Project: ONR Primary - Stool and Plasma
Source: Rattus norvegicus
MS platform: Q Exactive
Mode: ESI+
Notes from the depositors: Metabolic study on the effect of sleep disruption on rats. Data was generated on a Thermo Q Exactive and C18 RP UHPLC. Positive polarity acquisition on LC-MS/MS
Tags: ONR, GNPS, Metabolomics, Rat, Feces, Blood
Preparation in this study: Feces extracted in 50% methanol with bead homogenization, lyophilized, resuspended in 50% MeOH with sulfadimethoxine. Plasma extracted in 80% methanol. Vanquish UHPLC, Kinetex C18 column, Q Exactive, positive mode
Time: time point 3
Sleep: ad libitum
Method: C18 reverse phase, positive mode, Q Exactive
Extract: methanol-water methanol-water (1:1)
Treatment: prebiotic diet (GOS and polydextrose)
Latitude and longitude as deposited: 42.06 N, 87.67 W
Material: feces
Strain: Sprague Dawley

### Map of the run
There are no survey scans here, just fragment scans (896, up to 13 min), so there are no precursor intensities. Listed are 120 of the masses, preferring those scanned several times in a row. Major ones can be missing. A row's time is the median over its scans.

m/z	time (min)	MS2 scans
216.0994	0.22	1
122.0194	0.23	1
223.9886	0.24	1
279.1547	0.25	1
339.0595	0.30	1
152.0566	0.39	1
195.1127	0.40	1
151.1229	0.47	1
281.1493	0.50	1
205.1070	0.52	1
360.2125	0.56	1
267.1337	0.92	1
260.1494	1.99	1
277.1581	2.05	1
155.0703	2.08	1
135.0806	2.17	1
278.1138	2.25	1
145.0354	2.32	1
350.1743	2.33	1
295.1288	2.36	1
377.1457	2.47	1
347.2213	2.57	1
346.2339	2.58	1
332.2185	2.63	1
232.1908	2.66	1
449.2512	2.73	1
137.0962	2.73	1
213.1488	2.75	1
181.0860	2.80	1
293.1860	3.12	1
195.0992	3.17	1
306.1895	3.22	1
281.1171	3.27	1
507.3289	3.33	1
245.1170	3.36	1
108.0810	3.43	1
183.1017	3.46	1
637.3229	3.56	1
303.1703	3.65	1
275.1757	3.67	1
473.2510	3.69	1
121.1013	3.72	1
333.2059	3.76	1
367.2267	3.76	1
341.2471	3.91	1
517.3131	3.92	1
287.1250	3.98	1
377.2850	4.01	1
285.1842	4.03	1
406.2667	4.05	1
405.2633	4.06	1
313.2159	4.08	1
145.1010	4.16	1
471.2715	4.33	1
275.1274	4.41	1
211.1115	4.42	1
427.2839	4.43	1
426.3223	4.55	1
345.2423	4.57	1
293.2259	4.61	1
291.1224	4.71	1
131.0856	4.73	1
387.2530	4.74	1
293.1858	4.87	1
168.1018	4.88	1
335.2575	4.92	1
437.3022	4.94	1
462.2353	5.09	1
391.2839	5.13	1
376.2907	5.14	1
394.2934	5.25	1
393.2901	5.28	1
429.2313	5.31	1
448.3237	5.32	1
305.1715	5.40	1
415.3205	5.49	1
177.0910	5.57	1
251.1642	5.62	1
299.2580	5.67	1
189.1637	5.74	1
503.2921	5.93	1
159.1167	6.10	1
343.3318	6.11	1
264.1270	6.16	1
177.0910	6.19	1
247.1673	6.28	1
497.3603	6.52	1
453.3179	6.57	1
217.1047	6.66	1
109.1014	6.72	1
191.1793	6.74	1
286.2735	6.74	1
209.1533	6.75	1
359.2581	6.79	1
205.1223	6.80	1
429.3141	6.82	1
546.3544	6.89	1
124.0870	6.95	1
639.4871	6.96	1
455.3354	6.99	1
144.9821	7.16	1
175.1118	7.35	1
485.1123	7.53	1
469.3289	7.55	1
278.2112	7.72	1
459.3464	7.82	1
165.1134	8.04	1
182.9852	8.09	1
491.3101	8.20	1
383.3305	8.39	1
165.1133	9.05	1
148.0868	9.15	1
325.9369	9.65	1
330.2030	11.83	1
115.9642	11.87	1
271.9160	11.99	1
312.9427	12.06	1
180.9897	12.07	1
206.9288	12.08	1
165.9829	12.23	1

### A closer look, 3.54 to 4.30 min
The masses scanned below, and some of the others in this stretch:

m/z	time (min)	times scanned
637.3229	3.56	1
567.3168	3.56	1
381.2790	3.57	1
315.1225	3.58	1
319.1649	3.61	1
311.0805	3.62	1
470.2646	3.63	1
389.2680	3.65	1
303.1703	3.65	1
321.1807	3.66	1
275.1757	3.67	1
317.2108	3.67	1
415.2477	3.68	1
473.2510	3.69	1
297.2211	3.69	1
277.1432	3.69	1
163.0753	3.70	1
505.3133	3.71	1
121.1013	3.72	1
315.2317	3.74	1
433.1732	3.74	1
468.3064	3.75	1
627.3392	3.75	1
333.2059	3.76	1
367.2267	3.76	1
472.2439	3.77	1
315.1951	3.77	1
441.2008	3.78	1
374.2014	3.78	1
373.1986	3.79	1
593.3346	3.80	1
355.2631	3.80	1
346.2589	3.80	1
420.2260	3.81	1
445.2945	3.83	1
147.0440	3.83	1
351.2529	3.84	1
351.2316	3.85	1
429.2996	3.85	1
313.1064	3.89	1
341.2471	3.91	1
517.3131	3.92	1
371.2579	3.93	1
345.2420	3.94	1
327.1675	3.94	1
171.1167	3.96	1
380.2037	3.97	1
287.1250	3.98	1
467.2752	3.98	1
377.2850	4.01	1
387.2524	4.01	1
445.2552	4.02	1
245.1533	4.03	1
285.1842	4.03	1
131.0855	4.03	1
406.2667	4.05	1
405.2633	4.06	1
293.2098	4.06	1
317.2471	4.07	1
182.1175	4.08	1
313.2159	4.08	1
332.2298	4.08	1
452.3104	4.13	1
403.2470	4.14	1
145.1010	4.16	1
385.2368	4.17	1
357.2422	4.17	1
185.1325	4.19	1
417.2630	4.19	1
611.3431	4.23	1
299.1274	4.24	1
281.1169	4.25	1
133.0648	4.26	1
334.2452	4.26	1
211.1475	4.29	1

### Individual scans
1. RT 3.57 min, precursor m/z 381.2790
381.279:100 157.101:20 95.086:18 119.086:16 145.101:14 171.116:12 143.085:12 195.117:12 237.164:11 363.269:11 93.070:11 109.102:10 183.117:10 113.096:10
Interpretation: Composition C26H37O2+; not identified further. Estimated probability 0.99.
Peaks:
93.070 C7H9+
95.086 C7H11+
109.102 C8H13+
113.096 C7H13O+
119.086 C9H11+
143.085 C11H11+
145.101 C11H13+
157.101 C12H13+
183.117 C14H15+
195.117 C15H15+
237.164 C18H21+
363.269 C26H35O+ loss of H2O
381.279 C26H37O2+ (precursor)

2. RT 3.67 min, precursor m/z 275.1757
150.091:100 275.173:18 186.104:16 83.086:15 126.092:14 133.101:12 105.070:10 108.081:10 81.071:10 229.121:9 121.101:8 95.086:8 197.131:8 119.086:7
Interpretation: Best ion formula, uncertain: C16H23N2O2+. A better scan would help confirm this. Estimated probability 0.72.
Peaks:
81.071 C6H9+
83.086 C6H11+
95.086 C7H11+
105.070 C8H9+
108.081 C7H10N+
119.086 C9H11+
121.101 C9H13+
126.092 C7H12NO+
133.101 C10H13+
150.091 C9H12NO+
186.104 C13H14O+•
275.173 C16H23N2O2+ (precursor)

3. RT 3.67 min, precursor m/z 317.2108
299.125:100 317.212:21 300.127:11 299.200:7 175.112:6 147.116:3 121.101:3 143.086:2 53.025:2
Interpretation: Best ion formula, uncertain: C20H29O3+. Much of the strong signal is not assigned to this ion.

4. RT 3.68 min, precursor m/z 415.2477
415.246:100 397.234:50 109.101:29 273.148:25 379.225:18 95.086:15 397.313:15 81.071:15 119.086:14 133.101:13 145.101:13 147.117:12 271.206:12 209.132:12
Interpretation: Fragments with one fitting formula: 147.117 C11H15+, 145.101 C11H13+, 133.101 C10H13+, 119.086 C9H11+, 109.101 C8H13+. Formula: undetermined. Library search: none.

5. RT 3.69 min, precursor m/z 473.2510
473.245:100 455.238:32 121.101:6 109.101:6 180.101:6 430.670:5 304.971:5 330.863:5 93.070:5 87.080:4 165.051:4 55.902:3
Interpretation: Fragments with one fitting formula: 121.101 C9H13+, 109.101 C8H13+, 93.070 C7H9+, 87.080 C5H11O+. Formula: undetermined. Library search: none.

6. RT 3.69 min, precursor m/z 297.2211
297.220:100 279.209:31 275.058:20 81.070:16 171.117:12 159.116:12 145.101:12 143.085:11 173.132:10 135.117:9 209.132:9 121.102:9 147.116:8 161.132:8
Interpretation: Composition C21H29O+; not identified further. Estimated probability 0.92. Likely class: Steroids and steroid derivatives.
Structure candidates for C21H30O2 [M+H-H2O]+, most likely first:
0.32 16-Dehydropregnenolone, CC(=O)C1=CCC2C3CC=C4CC(O)CCC4(C)C3CCC12C
0.08 17-alpha-Pregn-5-en-20-yne-3-beta,17-beta-diol, C#CC1(O)CCC2C3CC=C4CC(O)CCC4(C)C3CCC21C
0.60 not listed
Peaks:
81.070 C6H9+
121.102 C9H13+
135.117 C10H15+
143.085 C11H11+
145.101 C11H13+
159.116 C12H15+
161.132 C12H17+
171.117 C13H15+
173.132 C13H17+
209.132 C16H17+ loss of C5H12O
297.220 C21H29O+ (precursor)

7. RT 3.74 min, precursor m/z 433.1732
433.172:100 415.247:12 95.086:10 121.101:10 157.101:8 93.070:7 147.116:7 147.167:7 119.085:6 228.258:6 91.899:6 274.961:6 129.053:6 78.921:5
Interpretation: Best ion formula, uncertain: C23H26N2NaO5+. A better scan would help confirm this. Estimated probability 0.81.
Peaks:
93.070 C7H9+
95.086 C7H11+
119.085 C9H11+
121.101 C9H13+
129.053 C4H10NaO3+
147.116 C11H15+
157.101 C12H13+
433.172 C23H26N2NaO5+ (precursor)

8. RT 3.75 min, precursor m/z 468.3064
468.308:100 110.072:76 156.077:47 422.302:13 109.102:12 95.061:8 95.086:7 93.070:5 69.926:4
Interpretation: Ion C24H42N3O6+, likely [M+H]+ of C24H41N3O6; structure open. Estimated probability 0.94. Likely class: Carboxylic acids and derivatives.
Peaks:
93.070 C7H9+
95.061 C5H7N2+
95.086 C7H11+
109.102 C8H13+
110.072 C5H8N3+
156.077 C6H10N3O2+
422.302 C23H40N3O4+ loss of CH2O2
468.308 C24H42N3O6+ (precursor)

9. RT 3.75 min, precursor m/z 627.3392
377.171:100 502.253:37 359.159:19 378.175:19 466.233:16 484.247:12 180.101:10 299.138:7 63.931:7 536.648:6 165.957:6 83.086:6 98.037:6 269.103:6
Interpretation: Best ion formula, uncertain: C33H47N4O8+. Estimated probability 0.63.
Peaks:
83.086 C6H11+
180.101 C10H14NO2+
359.159 C19H23N2O5+
377.171 C19H25N2O6+
466.233 C26H32N3O5+
484.247 C31H34NO4+

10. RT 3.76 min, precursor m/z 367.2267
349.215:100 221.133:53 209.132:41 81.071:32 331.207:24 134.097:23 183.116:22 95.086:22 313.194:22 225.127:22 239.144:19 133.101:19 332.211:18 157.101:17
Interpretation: Composition C24H31O3+; not identified further. Estimated probability 1.00. Likely class: Steroids and steroid derivatives.
Peaks:
81.071 C6H9+
95.086 C7H11+
133.101 C10H13+
157.101 C12H13+
183.116 C14H15+
209.132 C16H17+
221.133 C17H17+
225.127 C16H17O+
239.144 C17H19O+

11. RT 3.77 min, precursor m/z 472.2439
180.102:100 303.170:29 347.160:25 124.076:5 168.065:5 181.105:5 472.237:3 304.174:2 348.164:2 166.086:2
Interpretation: Best ion formula, uncertain: C25H34N3O6+. Another ion of the same compound would help confirm this. Estimated probability 0.67.
Peaks:
124.076 C7H10NO+
168.065 C8H10NO3+
180.102 C10H14NO2+
303.170 C17H23N2O3+
347.160 C18H23N2O5+

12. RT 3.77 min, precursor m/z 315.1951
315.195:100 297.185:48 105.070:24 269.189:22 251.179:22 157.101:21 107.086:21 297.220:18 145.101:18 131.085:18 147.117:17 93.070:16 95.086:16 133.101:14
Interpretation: Composition C20H27O3+; not identified further. Estimated probability 1.00.
Structure candidates, most likely first:
0.27 CC(C)(O)c1ccc2c(c1)C(O)CC1C(C)(C(=O)O)CCCC21C as [M+H-H2O]+
0.04 15-Hydroxy-6-en-dehydroabietic acid, CC(C)(O)c1ccc2c(c1)C=CC1C(C)(C(=O)O)CCCC21C as [M+H]+
0.03 CC(C)(O)c1ccc2c(c1)CCC1C(C)(C(=O)O)CCC(O)C21C as [M+H-H2O]+
0.66 not listed
Peaks:
93.070 C7H9+
95.086 C7H11+
105.070 C8H9+
107.086 C8H11+
131.085 C10H11+
133.101 C10H13+
145.101 C11H13+
147.117 C11H15+
157.101 C12H13+
251.179 C19H23+ loss of CH2O2 + H2O
269.189 C19H25O+ loss of CH2O2
297.185 C20H25O2+ loss of H2O
315.195 C20H27O3+ (precursor)

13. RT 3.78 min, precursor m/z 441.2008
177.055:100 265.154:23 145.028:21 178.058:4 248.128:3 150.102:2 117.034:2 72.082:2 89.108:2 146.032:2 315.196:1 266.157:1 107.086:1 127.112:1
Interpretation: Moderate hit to Diferuloyl putrescine, COc1cc(C=CC(=O)NCCCCNC(=O)C=Cc2ccc(O)c(OC)c2)ccc1O; C24H28N2O6 as [M+H]+. The formula is firmer than the structure.
Peaks:
117.034 C8H5O+
145.028 C9H5O2+
177.055 C10H9O3+
248.128 C14H18NO3+
265.154 C14H21N2O3+

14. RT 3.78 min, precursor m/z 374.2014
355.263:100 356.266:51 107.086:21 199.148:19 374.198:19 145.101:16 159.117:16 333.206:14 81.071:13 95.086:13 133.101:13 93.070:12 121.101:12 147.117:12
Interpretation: Fragments with one fitting formula: 159.117 C12H15+, 147.117 C11H15+, 145.101 C11H13+, 133.101 C10H13+, 121.101 C9H13+, 107.086 C8H11+, 95.086 C7H11+, 93.070 C7H9+. Formula: undetermined. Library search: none.

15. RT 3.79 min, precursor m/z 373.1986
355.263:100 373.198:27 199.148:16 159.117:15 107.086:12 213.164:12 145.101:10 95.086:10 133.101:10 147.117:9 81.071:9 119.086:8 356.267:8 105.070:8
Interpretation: Ion C20H30NaO5+, likely [M+Na]+ of C20H30O5; structure open.

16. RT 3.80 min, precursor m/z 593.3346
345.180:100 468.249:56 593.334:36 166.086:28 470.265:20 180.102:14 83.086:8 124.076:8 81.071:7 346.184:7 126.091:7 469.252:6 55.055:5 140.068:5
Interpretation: Tentatively Urobilinogen, CCC1=C(C)C(Cc2[nH]c(Cc3[nH]c(CC4NC(=O)C(C)=C4CC)c(C)c3CCC(=O)O)c(CCC(=O)O)c2C)NC1=O (C33H44N4O6, [M+H]+). Estimated probability 0.54. Likely class: Tetrapyrroles and derivatives.
Structure candidates for C33H44N4O6 [M+H]+, most likely first:
0.54 Urobilinogen, CCC1=C(C)C(Cc2[nH]c(Cc3[nH]c(CC4NC(=O)C(C)=C4CC)c(C)c3CCC(=O)O)c(CCC(=O)O)c2C)NC1=O
0.46 not listed
Peaks:
55.055 C4H7+
81.071 C6H9+
83.086 C6H11+
124.076 C7H10NO+
126.091 C7H12NO+
166.086 C9H12NO2+
180.102 C10H14NO2+
345.180 C19H25N2O4+
468.249 C26H34N3O5+
470.265 C26H36N3O5+
593.334 C33H45N4O6+ (precursor)

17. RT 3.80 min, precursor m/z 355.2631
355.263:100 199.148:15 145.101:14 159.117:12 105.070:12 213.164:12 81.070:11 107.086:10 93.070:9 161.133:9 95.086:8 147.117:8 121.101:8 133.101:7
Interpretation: Composition C24H35O2+; not identified further. Estimated probability 1.00.
Peaks:
81.070 C6H9+
93.070 C7H9+
95.086 C7H11+
105.070 C8H9+
107.086 C8H11+
121.101 C9H13+
133.101 C10H13+
145.101 C11H13+
147.117 C11H15+
159.117 C12H15+
161.133 C12H17+
199.148 C15H19+
213.164 C16H21+
355.263 C24H35O2+ (precursor)

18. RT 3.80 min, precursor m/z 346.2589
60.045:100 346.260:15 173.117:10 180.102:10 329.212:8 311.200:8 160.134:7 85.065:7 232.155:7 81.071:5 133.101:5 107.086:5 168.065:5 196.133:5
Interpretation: Fragments with one fitting formula: 173.117 C9H17O3+, 160.134 C8H18NO2+, 133.101 C10H13+. Formula: undetermined. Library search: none.

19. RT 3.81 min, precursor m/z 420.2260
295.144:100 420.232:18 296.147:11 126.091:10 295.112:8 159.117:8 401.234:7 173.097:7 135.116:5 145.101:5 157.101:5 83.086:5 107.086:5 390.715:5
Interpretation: Best ion formula, uncertain: C25H30N3O3+. Estimated probability 0.71.
Peaks:
83.086 C6H11+
107.086 C8H11+
126.091 C7H12NO+
135.116 C10H15+
145.101 C11H13+
157.101 C12H13+
159.117 C12H15+
173.097 C12H13O+
295.112 C22H15O+
295.144 C18H19N2O2+
420.232 C25H30N3O3+ (precursor)

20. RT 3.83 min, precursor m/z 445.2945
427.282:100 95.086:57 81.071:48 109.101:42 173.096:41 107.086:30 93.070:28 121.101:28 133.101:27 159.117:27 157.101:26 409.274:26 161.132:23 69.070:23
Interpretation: Composition C27H41O5+; not identified further. Estimated probability 0.99.
Peaks:
69.070 C5H9+
81.071 C6H9+
93.070 C7H9+
95.086 C7H11+
107.086 C8H11+
109.101 C8H13+
121.101 C9H13+
133.101 C10H13+
157.101 C12H13+
159.117 C12H15+
161.132 C12H17+
173.096 C12H13O+
409.274 C27H37O3+ loss of 2 H2O

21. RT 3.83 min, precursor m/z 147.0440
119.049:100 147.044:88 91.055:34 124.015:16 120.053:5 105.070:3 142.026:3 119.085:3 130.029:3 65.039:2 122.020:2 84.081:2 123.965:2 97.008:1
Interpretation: Composition C9H7O2+; not identified further. Estimated probability 1.00.
Peaks:
91.055 C7H7+ loss of C2O2
119.049 C8H7O+ loss of CO
147.044 C9H7O2+ (precursor)

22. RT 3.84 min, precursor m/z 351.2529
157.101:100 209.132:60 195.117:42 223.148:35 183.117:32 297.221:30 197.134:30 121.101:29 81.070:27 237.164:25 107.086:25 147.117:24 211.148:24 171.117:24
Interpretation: Ion C21H35O4+, likely [M+H]+ of C21H34O4; structure open. Estimated probability 0.91.
Structure candidates for C21H34O4 [M+H]+, most likely first:
0.27 Tetrahydrocorticosterone, CC12CC(O)C3C(CCC4CC(O)CCC43C)C1CCC2C(=O)CO
0.08 Pregnanetriolone, CC(O)C1(O)CCC2C3CCC4CC(O)CCC4(C)C3C(=O)CC21C
0.03 CC(=O)C1CCC2C3CC(O)C4CC(O)CCC4(C)C3C(O)CC12C
0.62 not listed
Peaks:
81.070 C6H9+
107.086 C8H11+
121.101 C9H13+
147.117 C11H15+
157.101 C12H13+
171.117 C13H15+
183.117 C14H15+
237.164 C18H21+
297.221 C21H29O+ loss of 3 H2O

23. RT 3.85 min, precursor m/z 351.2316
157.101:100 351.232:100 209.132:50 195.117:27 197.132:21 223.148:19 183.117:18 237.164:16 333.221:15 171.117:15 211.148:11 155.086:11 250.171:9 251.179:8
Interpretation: Composition C24H31O2+; not identified further. Estimated probability 0.96.
Peaks:
155.086 C12H11+
157.101 C12H13+
171.117 C13H15+
183.117 C14H15+
195.117 C15H15+
197.132 C15H17+
209.132 C16H17+
211.148 C16H19+
223.148 C17H19+
237.164 C18H21+
251.179 C19H23+
351.232 C24H31O2+ (precursor)

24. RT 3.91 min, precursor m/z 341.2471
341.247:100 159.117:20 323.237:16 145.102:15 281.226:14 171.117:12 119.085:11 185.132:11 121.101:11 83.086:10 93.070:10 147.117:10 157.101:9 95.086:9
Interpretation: Composition C23H33O2+; not identified further. Estimated probability 1.00. Likely class: Steroids and steroid derivatives.
Structure candidates for C23H36O4 [M+H-2H2O]+, most likely first:
0.20 Nor-3k, 7a-COOH, CC(CC(=O)O)C1CCC2C3C(O)CC4CC(=O)CCC4(C)C3CCC12C
0.05 CC(CC(=O)O)C1CCC2C3C=CC4CC(O)CCC4(C)C3CC(O)C12C
0.75 not listed
Peaks:
83.086 C6H11+
93.070 C7H9+
95.086 C7H11+
119.085 C9H11+
121.101 C9H13+
145.102 C11H13+
147.117 C11H15+
157.101 C12H13+
159.117 C12H15+
171.117 C13H15+
185.132 C14H17+
281.226 C21H29+ loss of C2H4O2
323.237 C23H31O+ loss of H2O
341.247 C23H33O2+ (precursor)

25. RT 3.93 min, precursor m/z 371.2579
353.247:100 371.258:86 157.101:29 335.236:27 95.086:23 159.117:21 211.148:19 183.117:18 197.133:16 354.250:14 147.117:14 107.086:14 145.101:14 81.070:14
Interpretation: Composition C24H35O3+; not identified further. Estimated probability 1.00. Likely class: Steroids and steroid derivatives.
Peaks:
81.070 C6H9+
95.086 C7H11+
107.086 C8H11+
145.101 C11H13+
147.117 C11H15+
157.101 C12H13+
159.117 C12H15+
183.117 C14H15+
197.133 C15H17+
211.148 C16H19+
335.236 C24H31O+ loss of 2 H2O
353.247 C24H33O2+ loss of H2O
371.258 C24H35O3+ (precursor)

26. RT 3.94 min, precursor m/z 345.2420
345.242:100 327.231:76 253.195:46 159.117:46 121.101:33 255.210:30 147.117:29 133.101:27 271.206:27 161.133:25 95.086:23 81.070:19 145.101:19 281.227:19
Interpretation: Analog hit: pregnenolone | CC(=O)C1CCC2C3CC=C4CC(O)CCC4(C)C3CCC12C | [M+H]+ | delta +27.9949 | +CO. (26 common, 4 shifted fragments) That gives C22H32O3 ([M+H]+). Treat the relationship as a lead only.
Peaks:
81.070 C6H9+
95.086 C7H11+
121.101 C9H13+
133.101 C10H13+
145.101 C11H13+
147.117 C11H15+
159.117 C12H15+
161.133 C12H17+
255.210 C19H27+ loss of C3H6O3
281.227 C21H29+ loss of CH2O2 + H2O
327.231 C22H31O2+ loss of H2O
345.242 C22H33O3+ (precursor)

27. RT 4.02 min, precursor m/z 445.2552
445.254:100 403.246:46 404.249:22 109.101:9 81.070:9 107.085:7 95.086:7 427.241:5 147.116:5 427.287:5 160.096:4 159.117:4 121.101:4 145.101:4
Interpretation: Ion C24H38NaO6+, likely [M+Na]+ of C24H38O6; structure open. Estimated probability 0.91.
Structure candidates for C24H38O6 [M+Na]+, most likely first:
0.10 CC(C=CC(=O)O)C1CCC2C3C(O)C(O)C4CC(O)CCC4(C)C3CC(O)C12C
0.08 CC(CCC(=O)O)C1CCC2C3C(O)CC4CC(O)CCC4(C)C3CC(=O)OC12C
0.04 CC(CO)C1C(O)CC2C3CCC4C(C)(C)OC5CC(=O)OC54CC3(O)CCC21C
0.78 not listed
Peaks:
81.070 C6H9+
95.086 C7H11+
107.085 C8H11+
109.101 C8H13+
121.101 C9H13+
145.101 C11H13+
147.116 C11H15+
159.117 C12H15+
403.246 C22H36NaO5+ loss of C2H2O
445.254 C24H38NaO6+ (precursor)

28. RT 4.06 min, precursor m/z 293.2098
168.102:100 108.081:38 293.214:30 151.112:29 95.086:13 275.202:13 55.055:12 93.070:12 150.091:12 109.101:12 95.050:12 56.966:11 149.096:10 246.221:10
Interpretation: Best ion formula, uncertain: C18H29O3+. A better scan would help confirm this.

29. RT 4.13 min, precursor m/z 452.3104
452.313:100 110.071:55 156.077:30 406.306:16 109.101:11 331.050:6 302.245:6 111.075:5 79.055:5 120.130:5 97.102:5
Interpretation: Ion C24H42N3O5+, likely [M+H]+ of C24H41N3O5; structure open. Estimated probability 0.90.
Structure candidates for C24H41N3O5 [M+H]+, most likely first:
0.12 O=C(O)CCCCCCCCCCCCCCCCC(=O)NC(Cc1cnc[nH]1)C(=O)O (in silico)
0.04 O=C(CCCCCCCC1OC1CCCCCCCCO)NC(Cc1cnc[nH]1)C(=O)O (in silico)
0.84 not listed
Peaks:
79.055 C6H7+
97.102 C7H13+
109.101 C8H13+
110.071 C5H8N3+
156.077 C6H10N3O2+
406.306 C23H40N3O3+ loss of CH2O2
452.313 C24H42N3O5+ (precursor)

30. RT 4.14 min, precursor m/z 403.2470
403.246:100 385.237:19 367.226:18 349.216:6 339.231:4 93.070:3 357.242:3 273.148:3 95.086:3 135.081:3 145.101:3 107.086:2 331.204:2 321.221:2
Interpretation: Composition C24H35O5+; not identified further. Estimated probability 1.00. Likely class: Steroids and steroid derivatives.
Peaks:
93.070 C7H9+
95.086 C7H11+
107.086 C8H11+
135.081 C9H11O+
145.101 C11H13+
273.148 C17H21O3+
321.221 C23H29O+
339.231 C23H31O2+ loss of CH2O2 + H2O
349.216 C24H29O2+ loss of 3 H2O
357.242 C23H33O3+ loss of CH2O2
367.226 C24H31O3+ loss of 2 H2O
385.237 C24H33O4+ loss of H2O
403.246 C24H35O5+ (precursor)

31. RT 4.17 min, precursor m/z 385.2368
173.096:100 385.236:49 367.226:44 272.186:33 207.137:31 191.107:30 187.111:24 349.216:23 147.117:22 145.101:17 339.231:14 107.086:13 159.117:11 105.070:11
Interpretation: Composition C24H33O4+; not identified further. Estimated probability 0.99.
Peaks:
105.070 C8H9+
107.086 C8H11+
145.101 C11H13+
147.117 C11H15+
159.117 C12H15+
173.096 C12H13O+
187.111 C13H15O+
191.107 C12H15O2+
207.137 C13H19O2+
349.216 C24H29O2+ loss of 2 H2O
367.226 C24H31O3+ loss of H2O
385.236 C24H33O4+ (precursor)

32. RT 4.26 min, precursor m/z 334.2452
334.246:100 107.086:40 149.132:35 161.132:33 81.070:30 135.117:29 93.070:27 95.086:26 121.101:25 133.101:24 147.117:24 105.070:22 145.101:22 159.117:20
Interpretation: Ion C21H33O3+, likely [M+H]+ of C21H32O3; structure open. The selected precursor is its M+1 isotope peak. Estimated probability 0.78.

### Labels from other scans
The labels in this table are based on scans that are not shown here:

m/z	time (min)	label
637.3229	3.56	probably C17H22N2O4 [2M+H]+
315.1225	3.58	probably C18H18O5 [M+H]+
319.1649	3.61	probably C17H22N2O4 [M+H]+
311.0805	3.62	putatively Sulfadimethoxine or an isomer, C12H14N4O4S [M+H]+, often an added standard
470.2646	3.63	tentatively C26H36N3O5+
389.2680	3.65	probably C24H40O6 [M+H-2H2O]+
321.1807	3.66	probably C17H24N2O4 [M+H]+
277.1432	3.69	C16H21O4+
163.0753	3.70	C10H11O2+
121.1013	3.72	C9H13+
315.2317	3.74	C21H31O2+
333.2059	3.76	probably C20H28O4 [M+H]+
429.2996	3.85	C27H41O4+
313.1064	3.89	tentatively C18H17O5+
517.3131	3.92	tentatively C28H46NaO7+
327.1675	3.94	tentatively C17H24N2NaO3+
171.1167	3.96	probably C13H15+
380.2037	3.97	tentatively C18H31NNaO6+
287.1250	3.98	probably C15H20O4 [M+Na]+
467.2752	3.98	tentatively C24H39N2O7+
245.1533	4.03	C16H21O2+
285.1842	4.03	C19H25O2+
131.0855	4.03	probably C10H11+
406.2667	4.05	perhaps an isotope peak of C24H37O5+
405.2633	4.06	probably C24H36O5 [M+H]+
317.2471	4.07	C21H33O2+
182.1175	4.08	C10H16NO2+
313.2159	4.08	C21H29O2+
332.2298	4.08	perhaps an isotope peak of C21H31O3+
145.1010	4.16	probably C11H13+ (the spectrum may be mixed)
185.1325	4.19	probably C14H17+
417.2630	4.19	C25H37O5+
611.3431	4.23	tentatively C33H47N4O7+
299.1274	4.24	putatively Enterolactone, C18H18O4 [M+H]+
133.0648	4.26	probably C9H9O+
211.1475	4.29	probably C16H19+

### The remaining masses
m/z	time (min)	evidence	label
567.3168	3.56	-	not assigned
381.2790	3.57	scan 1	C26H37O2+
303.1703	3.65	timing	probably [M+H-H2O]+ of the molecule that gives 321.1807 (C17H24N2O4)
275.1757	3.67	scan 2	tentatively C16H23N2O2+
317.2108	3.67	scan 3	tentatively C20H29O3+ (the spectrum may be mixed)
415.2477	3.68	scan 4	not assigned
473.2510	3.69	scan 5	not assigned
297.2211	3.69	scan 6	C21H29O+
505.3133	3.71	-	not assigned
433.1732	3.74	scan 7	tentatively C23H26N2NaO5+
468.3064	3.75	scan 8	probably C24H41N3O6 [M+H]+
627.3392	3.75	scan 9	tentatively C33H47N4O8+
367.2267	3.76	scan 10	C24H31O3+
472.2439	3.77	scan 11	tentatively C25H34N3O6+
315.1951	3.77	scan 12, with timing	probably [M+H-H2O]+ of the molecule that gives 333.2059 (C20H28O4)
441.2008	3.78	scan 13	tentatively Diferuloyl putrescine or an isomer, C24H28N2O6 [M+H]+
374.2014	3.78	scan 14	not assigned
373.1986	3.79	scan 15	probably C20H30O5 [M+Na]+
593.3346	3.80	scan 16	tentatively Urobilinogen, C33H44N4O6 [M+H]+
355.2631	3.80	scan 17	C24H35O2+
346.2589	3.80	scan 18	not assigned
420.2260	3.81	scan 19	tentatively C25H30N3O3+
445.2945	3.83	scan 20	C27H41O5+
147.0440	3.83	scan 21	C9H7O2+
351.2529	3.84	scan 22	probably C21H34O4 [M+H]+
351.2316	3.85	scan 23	C24H31O2+
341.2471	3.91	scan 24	C23H33O2+
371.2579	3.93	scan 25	C24H35O3+
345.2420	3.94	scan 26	probably C22H32O3 [M+H]+
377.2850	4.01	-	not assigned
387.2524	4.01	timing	probably [M+H-H2O]+ of the molecule that gives 405.2633 (C24H36O5)
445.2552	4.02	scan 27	probably C24H38O6 [M+Na]+
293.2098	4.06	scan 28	tentatively C18H29O3+
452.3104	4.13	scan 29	probably C24H41N3O5 [M+H]+
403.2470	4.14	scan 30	C24H35O5+
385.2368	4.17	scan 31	C24H33O4+
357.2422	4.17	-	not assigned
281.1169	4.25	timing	probably [M+H-H2O]+ of the molecule that gives 299.1274 (putatively Enterolactone)
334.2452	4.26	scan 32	perhaps an isotope peak of C21H33O3+

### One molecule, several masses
- At 3.66 min, 2 masses probably come from one molecule, C17H24N2O4: 321.1807 [M+H]+ and 303.1703 [M+H-H2O]+.
- At 3.76 min, 2 masses probably come from one molecule, C20H28O4: 333.2059 [M+H]+ and 315.1951 [M+H-H2O]+.
- At 4.06 min, 2 masses probably come from one molecule, C24H36O5: 405.2633 [M+H]+ and 387.2524 [M+H-H2O]+.
- At 4.24 min, 2 masses probably come from one molecule, putatively Enterolactone (C18H18O4): 299.1274 [M+H]+ and 281.1169 [M+H-H2O]+.